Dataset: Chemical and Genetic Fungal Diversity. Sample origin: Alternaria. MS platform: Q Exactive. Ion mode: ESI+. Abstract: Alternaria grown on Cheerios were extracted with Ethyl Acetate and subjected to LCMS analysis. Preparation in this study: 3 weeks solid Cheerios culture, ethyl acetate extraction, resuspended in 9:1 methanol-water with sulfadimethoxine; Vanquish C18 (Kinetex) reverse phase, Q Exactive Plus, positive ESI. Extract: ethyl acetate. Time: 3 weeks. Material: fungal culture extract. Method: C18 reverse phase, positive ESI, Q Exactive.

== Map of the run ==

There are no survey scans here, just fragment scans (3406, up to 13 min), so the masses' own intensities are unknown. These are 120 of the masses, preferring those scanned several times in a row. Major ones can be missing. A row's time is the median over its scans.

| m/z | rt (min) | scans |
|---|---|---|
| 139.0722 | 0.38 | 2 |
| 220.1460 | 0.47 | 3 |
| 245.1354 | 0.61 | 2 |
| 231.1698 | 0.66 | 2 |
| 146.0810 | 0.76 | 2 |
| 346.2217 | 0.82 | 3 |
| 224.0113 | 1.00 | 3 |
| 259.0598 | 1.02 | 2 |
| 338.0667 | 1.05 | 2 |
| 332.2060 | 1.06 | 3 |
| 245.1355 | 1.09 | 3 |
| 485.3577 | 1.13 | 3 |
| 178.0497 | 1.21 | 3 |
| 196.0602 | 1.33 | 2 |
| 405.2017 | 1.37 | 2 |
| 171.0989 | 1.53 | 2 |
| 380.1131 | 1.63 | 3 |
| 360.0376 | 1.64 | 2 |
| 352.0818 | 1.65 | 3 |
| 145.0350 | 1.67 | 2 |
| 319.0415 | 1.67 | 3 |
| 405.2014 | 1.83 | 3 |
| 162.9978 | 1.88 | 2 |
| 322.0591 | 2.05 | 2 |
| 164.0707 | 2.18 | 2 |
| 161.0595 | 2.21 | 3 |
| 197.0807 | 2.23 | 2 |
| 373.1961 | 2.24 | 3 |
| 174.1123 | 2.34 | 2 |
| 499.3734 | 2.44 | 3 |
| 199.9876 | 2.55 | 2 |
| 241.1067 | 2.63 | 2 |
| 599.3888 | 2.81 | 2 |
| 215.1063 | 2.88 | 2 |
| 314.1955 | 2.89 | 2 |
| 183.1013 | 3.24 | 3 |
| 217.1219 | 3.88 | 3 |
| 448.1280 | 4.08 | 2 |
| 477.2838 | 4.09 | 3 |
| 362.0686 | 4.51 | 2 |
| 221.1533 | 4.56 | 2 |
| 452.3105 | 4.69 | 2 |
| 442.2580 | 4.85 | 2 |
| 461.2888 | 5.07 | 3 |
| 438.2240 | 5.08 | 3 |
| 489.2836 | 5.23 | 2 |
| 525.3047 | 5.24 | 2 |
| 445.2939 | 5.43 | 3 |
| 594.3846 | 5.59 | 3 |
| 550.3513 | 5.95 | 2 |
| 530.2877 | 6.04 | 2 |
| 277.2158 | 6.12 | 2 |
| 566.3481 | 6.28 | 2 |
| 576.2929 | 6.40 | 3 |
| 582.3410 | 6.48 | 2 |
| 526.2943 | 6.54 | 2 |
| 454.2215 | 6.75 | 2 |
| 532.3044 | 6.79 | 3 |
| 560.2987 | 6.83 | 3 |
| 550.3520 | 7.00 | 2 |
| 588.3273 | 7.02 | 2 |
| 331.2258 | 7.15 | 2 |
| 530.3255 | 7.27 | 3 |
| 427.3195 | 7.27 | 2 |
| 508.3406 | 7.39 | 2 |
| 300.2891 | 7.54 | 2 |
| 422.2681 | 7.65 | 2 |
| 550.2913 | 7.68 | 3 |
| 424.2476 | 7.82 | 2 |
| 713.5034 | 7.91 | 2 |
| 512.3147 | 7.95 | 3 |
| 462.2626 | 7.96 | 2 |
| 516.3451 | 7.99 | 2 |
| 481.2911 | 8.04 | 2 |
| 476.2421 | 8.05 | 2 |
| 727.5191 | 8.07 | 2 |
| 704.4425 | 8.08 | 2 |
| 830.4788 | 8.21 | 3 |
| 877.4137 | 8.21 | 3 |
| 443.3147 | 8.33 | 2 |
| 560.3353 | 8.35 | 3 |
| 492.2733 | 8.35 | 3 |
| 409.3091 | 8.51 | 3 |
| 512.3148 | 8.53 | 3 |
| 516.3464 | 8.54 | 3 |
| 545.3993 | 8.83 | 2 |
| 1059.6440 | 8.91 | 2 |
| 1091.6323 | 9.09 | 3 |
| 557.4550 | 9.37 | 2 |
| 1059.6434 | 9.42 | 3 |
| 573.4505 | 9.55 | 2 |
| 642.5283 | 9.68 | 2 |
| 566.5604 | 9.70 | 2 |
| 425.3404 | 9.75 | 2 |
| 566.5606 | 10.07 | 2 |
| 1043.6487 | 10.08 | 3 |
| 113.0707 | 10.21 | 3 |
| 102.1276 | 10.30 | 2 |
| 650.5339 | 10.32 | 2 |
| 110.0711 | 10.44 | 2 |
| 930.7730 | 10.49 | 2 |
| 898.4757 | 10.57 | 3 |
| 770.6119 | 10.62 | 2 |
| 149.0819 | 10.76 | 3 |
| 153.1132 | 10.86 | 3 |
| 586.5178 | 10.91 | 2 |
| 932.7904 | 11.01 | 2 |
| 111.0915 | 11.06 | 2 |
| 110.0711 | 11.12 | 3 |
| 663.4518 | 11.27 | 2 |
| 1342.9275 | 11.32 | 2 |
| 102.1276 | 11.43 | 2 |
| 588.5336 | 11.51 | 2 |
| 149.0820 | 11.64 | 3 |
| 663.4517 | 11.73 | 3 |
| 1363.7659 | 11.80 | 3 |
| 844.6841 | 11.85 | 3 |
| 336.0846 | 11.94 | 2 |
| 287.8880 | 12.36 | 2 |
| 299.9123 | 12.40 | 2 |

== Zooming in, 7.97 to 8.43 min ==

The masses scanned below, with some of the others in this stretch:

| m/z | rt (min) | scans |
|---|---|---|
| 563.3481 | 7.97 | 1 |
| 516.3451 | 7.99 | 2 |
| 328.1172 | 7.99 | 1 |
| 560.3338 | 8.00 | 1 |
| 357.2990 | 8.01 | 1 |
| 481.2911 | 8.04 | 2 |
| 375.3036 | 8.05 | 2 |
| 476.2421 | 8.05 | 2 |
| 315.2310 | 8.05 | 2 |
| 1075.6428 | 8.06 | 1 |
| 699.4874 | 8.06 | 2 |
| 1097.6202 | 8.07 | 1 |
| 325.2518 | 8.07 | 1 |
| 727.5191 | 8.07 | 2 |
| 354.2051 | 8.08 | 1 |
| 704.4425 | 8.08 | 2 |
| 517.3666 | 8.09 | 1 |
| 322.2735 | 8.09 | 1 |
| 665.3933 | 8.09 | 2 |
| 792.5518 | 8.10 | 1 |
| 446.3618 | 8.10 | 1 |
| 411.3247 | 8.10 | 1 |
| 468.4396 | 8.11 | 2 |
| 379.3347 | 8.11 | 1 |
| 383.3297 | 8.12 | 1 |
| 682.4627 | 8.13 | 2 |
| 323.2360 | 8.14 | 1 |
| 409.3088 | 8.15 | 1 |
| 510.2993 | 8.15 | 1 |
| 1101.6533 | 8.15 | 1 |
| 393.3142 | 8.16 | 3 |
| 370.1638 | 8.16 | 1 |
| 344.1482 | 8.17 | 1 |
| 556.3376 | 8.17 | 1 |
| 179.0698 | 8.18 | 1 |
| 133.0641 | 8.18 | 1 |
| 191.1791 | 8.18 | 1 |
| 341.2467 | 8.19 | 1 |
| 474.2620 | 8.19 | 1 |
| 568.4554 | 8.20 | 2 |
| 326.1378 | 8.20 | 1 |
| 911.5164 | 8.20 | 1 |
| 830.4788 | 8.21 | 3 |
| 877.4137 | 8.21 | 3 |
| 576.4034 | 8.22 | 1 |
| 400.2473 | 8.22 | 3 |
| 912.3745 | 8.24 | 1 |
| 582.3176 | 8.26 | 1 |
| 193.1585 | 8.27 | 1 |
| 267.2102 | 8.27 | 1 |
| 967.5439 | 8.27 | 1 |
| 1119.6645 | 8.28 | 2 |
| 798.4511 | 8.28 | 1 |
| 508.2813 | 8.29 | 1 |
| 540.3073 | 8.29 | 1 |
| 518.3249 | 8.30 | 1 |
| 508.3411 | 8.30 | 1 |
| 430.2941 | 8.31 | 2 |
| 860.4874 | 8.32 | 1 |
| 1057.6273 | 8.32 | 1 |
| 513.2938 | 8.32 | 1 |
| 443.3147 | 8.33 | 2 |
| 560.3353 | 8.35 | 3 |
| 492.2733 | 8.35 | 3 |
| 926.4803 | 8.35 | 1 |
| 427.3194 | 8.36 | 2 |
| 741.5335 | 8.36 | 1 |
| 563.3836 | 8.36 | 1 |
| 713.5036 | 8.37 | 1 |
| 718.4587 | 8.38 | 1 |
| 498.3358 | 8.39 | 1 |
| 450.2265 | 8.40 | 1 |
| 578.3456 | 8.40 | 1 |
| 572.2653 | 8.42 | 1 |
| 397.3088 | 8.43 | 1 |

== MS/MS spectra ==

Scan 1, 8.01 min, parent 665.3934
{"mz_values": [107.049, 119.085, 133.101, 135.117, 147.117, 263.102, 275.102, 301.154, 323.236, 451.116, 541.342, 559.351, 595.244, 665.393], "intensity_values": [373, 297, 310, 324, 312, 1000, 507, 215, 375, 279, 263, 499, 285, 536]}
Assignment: Small ions: 147.117 C11H15+, 135.117 C10H15+, 133.101 C10H13+, 119.085 C9H11+, 107.049 C7H7O+. Ranked ion formulas (unconfirmed): C42H53N2O5+, score 0.11.

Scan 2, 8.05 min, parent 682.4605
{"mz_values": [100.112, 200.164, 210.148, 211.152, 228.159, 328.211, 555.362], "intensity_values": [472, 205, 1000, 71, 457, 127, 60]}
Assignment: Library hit: Enniatin A; C36H63N3O9; [M+H]+; CCC(C)C1C(=O)OC(C(C)C)C(=O)N(C)C(C(C)CC)C(=O)OC(C(C)C)C(=O)N(C)C(C(C)CC)C(=O)OC(C(C)C)C(=O)N1C. Regioisomers cannot be ruled out by MS2. Belongs to Peptidomimetics.
Annotated peaks:
555.362 C29H51N2O8+
328.211 C17H30NO5+
228.159 C12H22NO3+
210.148 C12H20NO2+
200.164 C11H22NO2+
100.112 C6H14N+

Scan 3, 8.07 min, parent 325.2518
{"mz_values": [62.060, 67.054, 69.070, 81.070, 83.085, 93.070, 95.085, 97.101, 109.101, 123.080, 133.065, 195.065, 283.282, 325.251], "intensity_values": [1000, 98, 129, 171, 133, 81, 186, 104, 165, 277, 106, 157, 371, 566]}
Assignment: Best ion formula, uncertain: C23H33O+. The call may need more than this one scan.

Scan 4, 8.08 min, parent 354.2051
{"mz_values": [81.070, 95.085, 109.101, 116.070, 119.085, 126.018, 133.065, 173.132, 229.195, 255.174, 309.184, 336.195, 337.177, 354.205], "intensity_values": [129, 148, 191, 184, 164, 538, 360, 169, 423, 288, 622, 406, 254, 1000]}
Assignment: The ion is C22H28NO3+.
Annotated peaks:
354.205 C22H28NO3+ precursor
336.195 C22H26NO2+ loss of H2O
309.184 C21H25O2+ loss of CH3NO
255.174 C18H23O+ loss of C4H5NO2
229.195 C17H25+
173.132 C13H17+
133.065 C9H9O+
126.018 C5H4NO3+
119.085 C9H11+
116.070 C5H10NO2+
109.101 C8H13+
95.085 C7H11+
81.070 C6H9+

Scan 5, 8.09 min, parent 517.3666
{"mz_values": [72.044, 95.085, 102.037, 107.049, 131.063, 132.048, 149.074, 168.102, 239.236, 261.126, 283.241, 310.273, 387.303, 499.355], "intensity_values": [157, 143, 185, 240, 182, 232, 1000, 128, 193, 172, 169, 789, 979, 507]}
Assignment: Ion C27H53N2O5S+, likely [M+H]+ of C27H52N2O5S; structure open. Likely class: Fatty Acyls.
Possible structures for C27H52N2O5S [M+H]+ (probability):
CCCCCCCCCCCCCCCC(=O)SCCNC(=O)CCNC(=O)C(O)C(C)(C)CO (in silico): 14%
CC(C)CCCCCCCCCCCCC(=O)SCCNC(=O)CCNC(=O)C(O)C(C)(C)CO (in silico): 3%
something else: 83%
Annotated peaks:
499.355 C27H51N2O4S+ loss of H2O
387.303 C21H43N2O2S+
310.273 C19H36NO2+
283.241 C21H31+
239.236 C16H31O+
168.102 C9H14NO2+
149.074 C5H13N2OS+
132.048 C5H10NOS+
131.063 C5H11N2S+
107.049 C7H7O+
102.037 C4H8NS+
95.085 C7H11+
72.044 C3H6NO+

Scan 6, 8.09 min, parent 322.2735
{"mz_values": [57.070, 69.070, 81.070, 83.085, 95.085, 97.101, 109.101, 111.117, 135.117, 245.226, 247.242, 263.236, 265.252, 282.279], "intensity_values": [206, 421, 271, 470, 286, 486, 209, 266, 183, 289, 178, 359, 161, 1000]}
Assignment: The ion is C20H36NO2+.
Annotated peaks:
265.252 C18H33O+ loss of C2H3NO
263.236 C18H31O+ loss of C2H5NO
247.242 C18H31+ loss of C2H5NO2
245.226 C18H29+ loss of C2H7NO2
135.117 C10H15+
111.117 C8H15+
109.101 C8H13+
97.101 C7H13+
95.085 C7H11+
83.085 C6H11+
81.070 C6H9+
69.070 C5H9+
57.070 C4H9+

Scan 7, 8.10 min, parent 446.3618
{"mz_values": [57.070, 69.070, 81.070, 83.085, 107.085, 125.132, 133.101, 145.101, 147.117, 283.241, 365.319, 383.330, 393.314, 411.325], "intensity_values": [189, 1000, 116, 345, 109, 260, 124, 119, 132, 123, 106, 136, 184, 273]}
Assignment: Ion C28H48NO3+, likely [M+NH4]+ of C28H44O3; structure open.
Annotated peaks:
411.325 C28H43O2+ loss of H2O + NH3
393.314 C28H41O+ loss of 2 H2O + NH3
383.330 C27H43O+ loss of CH5NO2
365.319 C27H41+
283.241 C21H31+
147.117 C11H15+
145.101 C11H13+
133.101 C10H13+
125.132 C9H17+
107.085 C8H11+
83.085 C6H11+
81.070 C6H9+
69.070 C5H9+
57.070 C4H9+

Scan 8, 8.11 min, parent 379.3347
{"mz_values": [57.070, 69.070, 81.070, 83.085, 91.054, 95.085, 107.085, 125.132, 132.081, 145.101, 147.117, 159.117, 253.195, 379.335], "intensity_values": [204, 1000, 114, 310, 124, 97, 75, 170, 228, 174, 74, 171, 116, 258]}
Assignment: The ion is C28H43+. Likely class: Steroids and steroid derivatives.
Possible structures (probability):
Ergosterol, CC(C)C(C)C=CC(C)C1CCC2C3=CC=C4CC(O)CCC4(C)C3CCC21C as [M+H-H2O]+: 26%
CC(C)C(C)C=CC(C)C1CCC2C3C(O)C=C4CC(O)CCC4(C)C3CCC12C as [M+H-2H2O]+: 8%
CC1=C(C=CC2=CCCC3(C)C2CCC3C(C)C=CC(C)C(C)C)CC(O)CC1 as [M+H-H2O]+: 4%
ergosta-7,22-diene-3beta,6beta-diol, CC(C)C(C)C=CC(C)C1CCC2C3=CC(O)C4CC(O)CCC4(C)C3CCC21C as [M+H-2H2O]+: 3%
something else: 59%
Annotated peaks:
379.335 C28H43+ precursor
253.195 C19H25+
159.117 C12H15+
147.117 C11H15+
145.101 C11H13+
125.132 C9H17+
107.085 C8H11+
95.085 C7H11+
91.054 C7H7+
83.085 C6H11+
81.070 C6H9+
69.070 C5H9+
57.070 C4H9+

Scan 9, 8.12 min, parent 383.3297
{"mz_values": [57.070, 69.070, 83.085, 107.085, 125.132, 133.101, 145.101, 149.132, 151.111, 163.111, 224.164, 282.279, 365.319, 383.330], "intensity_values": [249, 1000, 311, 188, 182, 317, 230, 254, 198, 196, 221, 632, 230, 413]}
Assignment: The ion is C27H43O+.
Annotated peaks:
383.330 C27H43O+ precursor
365.319 C27H41+ loss of H2O
163.111 C11H15O+
151.111 C10H15O+
149.132 C11H17+
145.101 C11H13+
133.101 C10H13+
125.132 C9H17+
107.085 C8H11+
83.085 C6H11+
69.070 C5H9+
57.070 C4H9+

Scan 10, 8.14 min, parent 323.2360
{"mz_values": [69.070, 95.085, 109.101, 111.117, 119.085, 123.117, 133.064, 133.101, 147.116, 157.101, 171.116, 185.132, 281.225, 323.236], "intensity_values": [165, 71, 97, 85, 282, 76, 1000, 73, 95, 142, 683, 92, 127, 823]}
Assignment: The ion is C23H31O+. This ion alone may not settle the call.
Annotated peaks:
323.236 C23H31O+ precursor
281.225 C21H29+ loss of C2H2O
185.132 C14H17+
171.116 C13H15+
157.101 C12H13+
147.116 C11H15+
133.101 C10H13+
133.064 C9H9O+
123.117 C9H15+
119.085 C9H11+
111.117 C8H15+
109.101 C8H13+
95.085 C7H11+
69.070 C5H9+

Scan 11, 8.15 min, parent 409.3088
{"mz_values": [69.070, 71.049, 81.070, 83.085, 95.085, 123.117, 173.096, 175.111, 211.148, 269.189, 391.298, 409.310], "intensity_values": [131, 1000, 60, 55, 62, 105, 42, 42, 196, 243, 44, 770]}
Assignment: The ion is C28H41O2+. Likely class: Steroids and steroid derivatives.
Annotated peaks:
409.310 C28H41O2+ precursor
391.298 C28H39O+ loss of H2O
269.189 C19H25O+
211.148 C16H19+
175.111 C12H15O+
173.096 C12H13O+
123.117 C9H15+
95.085 C7H11+
83.085 C6H11+
81.070 C6H9+
71.049 C4H7O+
69.070 C5H9+

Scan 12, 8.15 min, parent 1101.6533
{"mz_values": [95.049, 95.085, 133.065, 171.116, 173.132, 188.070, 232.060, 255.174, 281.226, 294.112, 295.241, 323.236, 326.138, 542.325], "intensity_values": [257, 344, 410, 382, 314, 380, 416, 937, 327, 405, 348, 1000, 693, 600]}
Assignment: Small ions: 173.132 C13H17+, 171.116 C13H15+, 95.085 C7H11+, 95.049 C6H7O+.

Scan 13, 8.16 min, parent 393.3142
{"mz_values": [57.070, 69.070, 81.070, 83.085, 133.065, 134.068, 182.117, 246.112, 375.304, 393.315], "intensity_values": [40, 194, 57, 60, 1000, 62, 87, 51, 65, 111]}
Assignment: Best ion formula, uncertain: C28H41O+.
Annotated peaks:
393.315 C28H41O+ precursor
375.304 C28H39+ loss of H2O
133.065 C9H9O+
83.085 C6H11+
81.070 C6H9+
69.070 C5H9+
57.070 C4H9+

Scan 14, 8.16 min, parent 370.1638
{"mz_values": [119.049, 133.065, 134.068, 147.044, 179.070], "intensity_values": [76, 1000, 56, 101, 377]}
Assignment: Best ion formula, uncertain: C21H24NO5+.
Annotated peaks:
179.070 C10H11O3+
147.044 C9H7O2+
133.065 C9H9O+
119.049 C8H7O+

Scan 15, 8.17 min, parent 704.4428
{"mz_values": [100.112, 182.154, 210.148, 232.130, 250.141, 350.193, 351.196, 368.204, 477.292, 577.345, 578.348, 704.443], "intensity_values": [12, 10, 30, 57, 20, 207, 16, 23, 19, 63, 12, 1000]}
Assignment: Appears at about the same time as scan 2, and together they fit one molecule, C36H63N3O9, as [M+H]+ there and [M+Na]+ here. Neutral formula C36H63N3O9 ([M+Na]+); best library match Enniatin A, SMILES C1(C(C)CC)C(=O)OC(C(C)C)C(=O)N(C)C(C(C)CC)C(=O)OC(C(C)C)C(=O)N(C)C(C(C)CC)C(=O)OC(C(C)C)C(=O)N1C. Isomers are not excluded. Class: Peptidomimetics.
Annotated peaks:
704.443 C36H63N3NaO9+ precursor
577.345 C29H50N2NaO8+
477.292 C24H42N2NaO6+
368.204 C17H31NNaO6+
250.141 C12H21NNaO3+
232.130 C12H19NNaO2+
210.148 C12H20NO2+
182.154 C11H20NO+
100.112 C6H14N+

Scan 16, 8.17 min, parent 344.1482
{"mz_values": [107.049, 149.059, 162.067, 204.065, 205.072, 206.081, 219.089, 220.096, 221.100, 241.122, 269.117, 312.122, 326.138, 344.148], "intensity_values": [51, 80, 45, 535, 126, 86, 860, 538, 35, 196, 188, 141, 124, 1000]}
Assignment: The ion is C19H22NO5+.
Annotated peaks:
344.148 C19H22NO5+ precursor
326.138 C19H20NO4+ loss of H2O
312.122 C18H18NO4+ loss of CH4O
269.117 C17H17O3+ loss of C2H5NO2
241.122 C16H17O2+
220.096 C12H14NO3+
219.089 C12H13NO3+•
206.081 C11H12NO3+
205.072 C11H11NO3+•
204.065 C11H10NO3+
149.059 C9H9O2+
107.049 C7H7O+

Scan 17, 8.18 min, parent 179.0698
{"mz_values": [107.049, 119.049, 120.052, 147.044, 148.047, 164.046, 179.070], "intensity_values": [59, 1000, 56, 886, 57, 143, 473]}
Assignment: The ion is C10H11O3+. Likely class: Cinnamic acids and derivatives.
Annotated peaks:
179.070 C10H11O3+ precursor
164.046 C9H8O3+•
147.044 C9H7O2+ loss of CH4O
119.049 C8H7O+ loss of C2H4O2
107.049 C7H7O+ loss of C3H4O2

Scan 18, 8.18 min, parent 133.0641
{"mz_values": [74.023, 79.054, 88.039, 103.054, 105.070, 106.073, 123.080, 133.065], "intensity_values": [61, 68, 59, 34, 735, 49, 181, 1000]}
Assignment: The ion is C9H9O+. Likely class: Benzene and substituted derivatives.
Annotated peaks:
133.065 C9H9O+ precursor
105.070 C8H9+ loss of CO
103.054 C8H7+ loss of CH2O
79.054 C6H7+ loss of C3H2O

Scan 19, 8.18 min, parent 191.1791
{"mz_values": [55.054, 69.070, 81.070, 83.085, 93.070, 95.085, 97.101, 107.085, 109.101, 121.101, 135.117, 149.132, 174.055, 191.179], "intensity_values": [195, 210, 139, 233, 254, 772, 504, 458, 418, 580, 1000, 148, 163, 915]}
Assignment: The ion is C14H23+.
Annotated peaks:
191.179 C14H23+ precursor
149.132 C11H17+ loss of C3H6
135.117 C10H15+ loss of C4H8
109.101 C8H13+ loss of C6H10
107.085 C8H11+ loss of C6H12
97.101 C7H13+ loss of C7H10
95.085 C7H11+ loss of C7H12
93.070 C7H9+ loss of C7H14
83.085 C6H11+
81.070 C6H9+
69.070 C5H9+
55.054 C4H7+

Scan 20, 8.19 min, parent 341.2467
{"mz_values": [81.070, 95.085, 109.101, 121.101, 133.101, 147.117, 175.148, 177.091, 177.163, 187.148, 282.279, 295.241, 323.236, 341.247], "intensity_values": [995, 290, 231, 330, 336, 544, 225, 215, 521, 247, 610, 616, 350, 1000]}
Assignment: The ion is C23H33O2+.
Annotated peaks:
341.247 C23H33O2+ precursor
323.236 C23H31O+ loss of H2O
295.241 C22H31+ loss of CH2O2
187.148 C14H19+
177.163 C13H21+
177.091 C11H13O2+
175.148 C13H19+
147.117 C11H15+
133.101 C10H13+
109.101 C8H13+
95.085 C7H11+
81.070 C6H9+

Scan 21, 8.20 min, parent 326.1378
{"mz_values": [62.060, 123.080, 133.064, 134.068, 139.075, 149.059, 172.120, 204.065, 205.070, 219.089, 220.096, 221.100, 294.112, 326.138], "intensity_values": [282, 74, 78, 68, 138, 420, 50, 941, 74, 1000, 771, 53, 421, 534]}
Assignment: Best ion formula, uncertain: C19H20NO4+.
Annotated peaks:
326.138 C19H20NO4+ precursor
294.112 C18H16NO3+ loss of CH4O
220.096 C12H14NO3+
219.089 C12H13NO3+•
204.065 C11H10NO3+
149.059 C9H9O2+
139.075 C8H11O2+
133.064 C9H9O+
123.080 C8H11O+
62.060 C2H8NO+

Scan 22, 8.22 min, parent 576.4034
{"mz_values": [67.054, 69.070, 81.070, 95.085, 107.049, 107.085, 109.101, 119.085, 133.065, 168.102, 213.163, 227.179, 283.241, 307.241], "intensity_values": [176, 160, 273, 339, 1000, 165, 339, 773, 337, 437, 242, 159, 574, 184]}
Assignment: Ranked ion formulas (unconfirmed): C37H54NO4+, score 0.81. Under C37H54NO4+: peaks explained: 307.241 C23H31+, 283.241 C21H31+, 227.179 C17H23+, 213.163 C16H21+, 168.102 C9H14NO2+, 133.065 C9H9O+, 119.085 C9H11+, 109.101 C8H13+, 107.085 C8H11+, 107.049 C7H7O+, 95.085 C7H11+, 81.070 C6H9+, 69.070 C5H9+, 67.054 C5H7+.

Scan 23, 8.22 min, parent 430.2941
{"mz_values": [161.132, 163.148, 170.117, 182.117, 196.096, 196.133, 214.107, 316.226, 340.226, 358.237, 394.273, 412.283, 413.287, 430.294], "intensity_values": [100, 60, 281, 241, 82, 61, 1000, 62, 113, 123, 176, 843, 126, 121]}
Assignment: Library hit: CCC(C)c1c(O)c(C(=O)C2C3C(C)CC(C)CC3C=CC2C2(C)OC2C)c(O)n1C; C26H39NO4; [M+H]+.
Annotated peaks:
430.294 C26H40NO4+ precursor
412.283 C26H38NO3+ loss of H2O
394.273 C26H36NO2+ loss of 2 H2O
358.237 C22H32NO3+ from *C1C=CC2CC(C)CC(C)C2C1C(=O)c1c(O)c(C(C)CC)n(C)c1O
340.226 C22H30NO2+ loss of C4H10O2
316.226 C20H30NO2+
214.107 C10H16NO4+
196.133 C11H18NO2+
196.096 C10H14NO3+ from *C(=O)c1c(O)c(C(C)CC)n(C)c1O
182.117 C10H16NO2+
170.117 C9H16NO2+ from *c1c(O)c(C(C)CC)n(C)c1O
163.148 C12H19+
161.132 C12H17+

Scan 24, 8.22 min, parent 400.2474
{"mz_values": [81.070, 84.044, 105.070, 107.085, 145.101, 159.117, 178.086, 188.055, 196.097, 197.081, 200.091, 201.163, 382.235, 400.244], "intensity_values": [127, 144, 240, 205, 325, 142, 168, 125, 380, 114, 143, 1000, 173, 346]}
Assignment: Level 3: C24H33NO4 | [M+H]+ | Altersetin or isomer | C(C)(O)C1N=C(O)C(=C(O)C2(C)C(C=CC=CC)C=CC3CC(C)CCC32)C1=O The isomer CC=CC=CC1C=CC2CC(C)CCC2C1(C)C(=O)c1c(O)[nH]c(C(C)O)c1O fits about as well. Compound class: Organoheterocyclic compounds > Pyrrolines.
Annotated peaks:
400.244 C24H34NO4+ precursor
201.163 C15H21+
196.097 C10H14NO3+
178.086 C10H12NO2+
159.117 C12H15+
145.101 C11H13+
107.085 C8H11+
105.070 C8H9+
84.044 C4H6NO+
81.070 C6H9+

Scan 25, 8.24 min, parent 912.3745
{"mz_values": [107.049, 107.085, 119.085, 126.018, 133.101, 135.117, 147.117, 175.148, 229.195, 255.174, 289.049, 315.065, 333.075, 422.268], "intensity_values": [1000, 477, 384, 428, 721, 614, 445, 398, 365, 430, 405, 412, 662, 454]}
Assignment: Small ions: 147.117 C11H15+, 135.117 C10H15+, 133.101 C10H13+, 126.018 C5H4NO3+, 119.085 C9H11+, 107.085 C8H11+, 107.049 C7H7O+.

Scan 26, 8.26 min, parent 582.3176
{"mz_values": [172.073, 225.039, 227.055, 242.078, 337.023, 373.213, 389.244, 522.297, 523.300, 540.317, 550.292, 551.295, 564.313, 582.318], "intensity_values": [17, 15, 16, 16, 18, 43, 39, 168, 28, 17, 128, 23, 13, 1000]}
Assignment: Best ion formula, uncertain: C35H45NNaO5+. This ion alone may not settle the call.
Annotated peaks:
582.318 C35H45NNaO5+ precursor
550.292 C34H41NNaO4+ loss of CH4O
522.297 C33H41NNaO3+ loss of C2H4O2
389.244 C25H34NaO2+
373.213 C24H30NaO2+
242.078 C12H13NNaO3+
172.073 C9H11NNaO+

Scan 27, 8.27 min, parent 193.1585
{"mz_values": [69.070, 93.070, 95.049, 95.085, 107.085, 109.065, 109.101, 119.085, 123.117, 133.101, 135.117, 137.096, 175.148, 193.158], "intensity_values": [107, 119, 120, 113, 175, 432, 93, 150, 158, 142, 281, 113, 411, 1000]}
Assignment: The ion is C13H21O+.
Possible structures for C13H20O [M+H]+ (probability):
Ionone, CC(=O)C=CC1C(C)=CCCC1(C)C: 39%
pseudoionone, CC(=O)C=CC=C(C)CCC=C(C)C: 10%
7-methyl-4-propan-2-yl-1,3,3a,4,5,7a-hexahydroinden-2-one, CC1=CCC(C(C)C)C2CC(=O)CC12: 4%
something else: 47%
Annotated peaks:
193.158 C13H21O+ precursor
175.148 C13H19+ loss of H2O
137.096 C9H13O+ loss of C4H8
135.117 C10H15+ loss of C3H6O
133.101 C10H13+ loss of C3H8O
123.117 C9H15+ loss of C4H6O
119.085 C9H11+ loss of C4H10O
109.101 C8H13+ loss of C5H8O
109.065 C7H9O+ loss of C6H12
107.085 C8H11+ loss of C5H10O
95.085 C7H11+ loss of C6H10O
95.049 C6H7O+ loss of C7H14
93.070 C7H9+
69.070 C5H9+

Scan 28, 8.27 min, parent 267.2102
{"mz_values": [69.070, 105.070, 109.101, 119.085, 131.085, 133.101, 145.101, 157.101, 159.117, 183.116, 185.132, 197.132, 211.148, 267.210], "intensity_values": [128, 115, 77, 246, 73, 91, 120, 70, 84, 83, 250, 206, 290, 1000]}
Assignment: The ion is C20H27+.
Annotated peaks:
267.210 C20H27+ precursor
211.148 C16H19+ loss of C4H8
197.132 C15H17+ loss of C5H10
185.132 C14H17+ loss of C6H10
183.116 C14H15+ loss of C6H12
159.117 C12H15+
157.101 C12H13+
145.101 C11H13+
133.101 C10H13+
131.085 C10H11+
119.085 C9H11+
109.101 C8H13+
105.070 C8H9+
69.070 C5H9+

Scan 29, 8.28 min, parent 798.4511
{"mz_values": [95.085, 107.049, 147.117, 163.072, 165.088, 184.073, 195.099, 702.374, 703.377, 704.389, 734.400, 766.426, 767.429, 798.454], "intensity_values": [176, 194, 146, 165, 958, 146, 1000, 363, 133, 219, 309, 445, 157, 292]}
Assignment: Precursor loses CH4O to 766.426. Small ions: 147.117 C11H15+, 107.049 C7H7O+, 95.085 C7H11+.

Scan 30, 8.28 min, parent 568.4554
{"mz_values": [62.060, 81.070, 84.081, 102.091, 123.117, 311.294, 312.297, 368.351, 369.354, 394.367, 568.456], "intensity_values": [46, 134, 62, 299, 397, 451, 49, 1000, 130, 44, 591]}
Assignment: Ion C33H62NO6+, likely [M+H]+ of C33H61NO6; structure open. Likely class: Fatty Acyls.
Possible structures for C33H61NO6 [M+H]+ (probability):
CCCCCCCCCCCCCCCCCC(=O)OCCN1C(C)(C)CC(OC(=O)CCC(=O)O)CC1(C)C (in silico): 22%
something else: 78%
Annotated peaks:
568.456 C33H62NO6+ precursor
394.367 C25H48NO2+
368.351 C23H46NO2+
311.294 C20H39O2+
123.117 C9H15+
102.091 C5H12NO+
84.081 C5H10N+
81.070 C6H9+
62.060 C2H8NO+

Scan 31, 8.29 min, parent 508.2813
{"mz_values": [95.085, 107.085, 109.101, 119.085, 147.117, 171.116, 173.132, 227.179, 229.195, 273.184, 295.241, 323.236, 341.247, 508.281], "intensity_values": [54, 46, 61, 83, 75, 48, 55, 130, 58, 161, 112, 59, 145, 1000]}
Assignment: Ranked ion formulas (unconfirmed): C27H43NO6P+, score 0.51. If right, neutral C27H42NO6P, [M+H]+. Under C27H43NO6P+: assigned product ions: 341.247 C23H33O2+, 323.236 C23H31O+, 295.241 C22H31+, 273.184 C18H25O2+, 229.195 C17H25+, 227.179 C17H23+, 173.132 C13H17+, 171.116 C13H15+, 147.117 C11H15+, 119.085 C9H11+, 109.101 C8H13+, 107.085 C8H11+, 95.085 C7H11+.

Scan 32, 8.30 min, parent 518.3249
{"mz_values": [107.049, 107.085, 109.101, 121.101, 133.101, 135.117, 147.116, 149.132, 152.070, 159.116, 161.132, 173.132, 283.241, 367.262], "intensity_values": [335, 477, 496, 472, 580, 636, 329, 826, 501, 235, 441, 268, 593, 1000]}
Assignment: Best ion formula, uncertain: C33H44NO4+. A better scan would help confirm this.
Annotated peaks:
367.262 C25H35O2+
283.241 C21H31+
173.132 C13H17+
161.132 C12H17+
159.116 C12H15+
152.070 C8H10NO2+
149.132 C11H17+
147.116 C11H15+
135.117 C10H15+
133.101 C10H13+
109.101 C8H13+
107.085 C8H11+
107.049 C7H7O+

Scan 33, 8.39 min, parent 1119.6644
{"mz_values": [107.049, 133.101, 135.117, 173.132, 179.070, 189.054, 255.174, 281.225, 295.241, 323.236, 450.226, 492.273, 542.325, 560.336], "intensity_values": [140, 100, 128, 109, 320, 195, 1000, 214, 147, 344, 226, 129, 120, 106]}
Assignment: Small ions: 173.132 C13H17+, 135.117 C10H15+, 133.101 C10H13+, 107.049 C7H7O+.

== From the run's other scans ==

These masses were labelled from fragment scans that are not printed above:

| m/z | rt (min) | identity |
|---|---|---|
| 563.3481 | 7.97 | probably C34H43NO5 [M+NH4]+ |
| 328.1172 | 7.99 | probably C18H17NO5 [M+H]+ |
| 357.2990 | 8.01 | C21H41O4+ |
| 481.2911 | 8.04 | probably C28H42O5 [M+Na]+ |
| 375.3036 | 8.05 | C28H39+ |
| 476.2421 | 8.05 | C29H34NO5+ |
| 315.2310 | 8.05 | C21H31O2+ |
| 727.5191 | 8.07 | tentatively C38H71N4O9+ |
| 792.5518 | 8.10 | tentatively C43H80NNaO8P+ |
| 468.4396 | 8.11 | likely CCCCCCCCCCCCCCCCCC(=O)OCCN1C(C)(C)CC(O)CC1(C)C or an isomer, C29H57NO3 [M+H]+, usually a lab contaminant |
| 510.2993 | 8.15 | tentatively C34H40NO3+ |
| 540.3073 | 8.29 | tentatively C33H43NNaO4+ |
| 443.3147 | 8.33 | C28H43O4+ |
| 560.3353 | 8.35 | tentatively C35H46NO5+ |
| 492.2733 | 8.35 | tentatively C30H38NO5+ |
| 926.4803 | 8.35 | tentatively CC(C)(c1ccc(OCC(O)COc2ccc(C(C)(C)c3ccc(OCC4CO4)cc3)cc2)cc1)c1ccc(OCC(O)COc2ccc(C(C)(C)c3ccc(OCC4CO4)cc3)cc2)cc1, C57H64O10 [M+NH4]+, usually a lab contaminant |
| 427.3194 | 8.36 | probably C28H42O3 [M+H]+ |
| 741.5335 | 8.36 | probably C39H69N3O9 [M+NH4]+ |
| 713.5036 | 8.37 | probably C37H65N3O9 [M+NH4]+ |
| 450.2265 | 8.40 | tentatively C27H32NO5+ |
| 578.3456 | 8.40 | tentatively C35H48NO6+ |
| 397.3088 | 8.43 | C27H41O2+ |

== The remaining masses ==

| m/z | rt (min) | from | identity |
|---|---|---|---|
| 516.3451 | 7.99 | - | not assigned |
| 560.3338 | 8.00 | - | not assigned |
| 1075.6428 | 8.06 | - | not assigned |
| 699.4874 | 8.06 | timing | probably [M+NH4]+ of the molecule that gives 682.4627 (putatively Enniatin A or an isomer) |
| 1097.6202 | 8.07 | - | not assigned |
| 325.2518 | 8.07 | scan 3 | tentatively C23H33O+ |
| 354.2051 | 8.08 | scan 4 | C22H28NO3+ |
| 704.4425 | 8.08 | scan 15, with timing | probably [M+Na]+ of the molecule that gives 682.4627 (putatively Enniatin A or an isomer) |
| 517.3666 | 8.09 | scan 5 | probably C27H52N2O5S [M+H]+ |
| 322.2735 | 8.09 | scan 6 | C20H36NO2+ |
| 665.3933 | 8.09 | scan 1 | not assigned |
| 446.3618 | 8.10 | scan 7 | probably C28H44O3 [M+NH4]+ |
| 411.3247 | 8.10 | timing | probably [M+H-H2O]+ of the molecule that gives 446.3618 (C28H44O3) |
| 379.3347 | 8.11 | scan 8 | C28H43+ |
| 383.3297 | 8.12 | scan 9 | C27H43O+ |
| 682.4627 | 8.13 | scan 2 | putatively Enniatin A or an isomer, C36H63N3O9 [M+H]+ |
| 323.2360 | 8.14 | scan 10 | probably C23H31O+ |
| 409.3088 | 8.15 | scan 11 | C28H41O2+ |
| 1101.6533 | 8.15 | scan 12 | not assigned |
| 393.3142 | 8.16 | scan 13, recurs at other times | tentatively C28H41O+ (perhaps background, or a peak's tail) |
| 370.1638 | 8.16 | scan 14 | tentatively C21H24NO5+ |
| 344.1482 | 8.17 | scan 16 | C19H22NO5+ |
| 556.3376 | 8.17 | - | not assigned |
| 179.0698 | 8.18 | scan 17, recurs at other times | C10H11O3+ (perhaps background, or a peak's tail) |
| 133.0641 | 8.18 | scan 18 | C9H9O+ |
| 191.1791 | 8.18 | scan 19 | C14H23+ |
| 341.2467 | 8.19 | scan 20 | C23H33O2+ |
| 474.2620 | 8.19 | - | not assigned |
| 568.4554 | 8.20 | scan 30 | probably C33H61NO6 [M+H]+ |
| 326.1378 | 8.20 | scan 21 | tentatively C19H20NO4+ |
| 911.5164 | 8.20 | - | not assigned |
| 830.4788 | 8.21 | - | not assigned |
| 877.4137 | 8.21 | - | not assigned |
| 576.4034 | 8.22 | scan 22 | not assigned |
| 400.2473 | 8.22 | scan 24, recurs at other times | tentatively Altersetin or an isomer, C24H33NO4 [M+H]+ (perhaps background, or a peak's tail) |
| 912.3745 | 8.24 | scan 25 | not assigned |
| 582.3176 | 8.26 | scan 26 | tentatively C35H45NNaO5+ |
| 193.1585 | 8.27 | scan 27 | C13H21O+ |
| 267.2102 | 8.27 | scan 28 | C20H27+ |
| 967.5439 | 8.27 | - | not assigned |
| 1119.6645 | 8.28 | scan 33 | not assigned |
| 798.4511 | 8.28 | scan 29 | not assigned |
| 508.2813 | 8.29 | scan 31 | not assigned |
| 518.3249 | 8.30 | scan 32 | tentatively C33H44NO4+ |
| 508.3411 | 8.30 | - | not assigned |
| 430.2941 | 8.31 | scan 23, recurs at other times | putatively CCC(C)c1c(O)c(C(=O)C2C3C(C)CC(C)CC3C=CC2C2(C)OC2C)c(O)n1C, C26H39NO4 [M+H]+ (perhaps background, or a peak's tail) |
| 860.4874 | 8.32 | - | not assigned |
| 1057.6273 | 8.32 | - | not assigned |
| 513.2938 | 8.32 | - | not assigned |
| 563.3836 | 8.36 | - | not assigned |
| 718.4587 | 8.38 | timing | probably [M+Na]+ of the molecule that gives 713.5036 (C37H65N3O9) |
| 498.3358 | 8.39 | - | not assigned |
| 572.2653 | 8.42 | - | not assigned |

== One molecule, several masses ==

- At 8.10 min, 2 masses probably come from one molecule, C28H44O3: 446.3618 [M+NH4]+ and 411.3247 [M+H-H2O]+.
- At 8.13 min, 3 masses probably come from one molecule, putatively Enniatin A or an isomer (C36H63N3O9): 682.4627 [M+H]+, 704.4425 [M+Na]+ and 699.4874 [M+NH4]+.
- At 8.37 min, 2 masses probably come from one molecule, C37H65N3O9: 713.5036 [M+NH4]+ and 718.4587 [M+Na]+.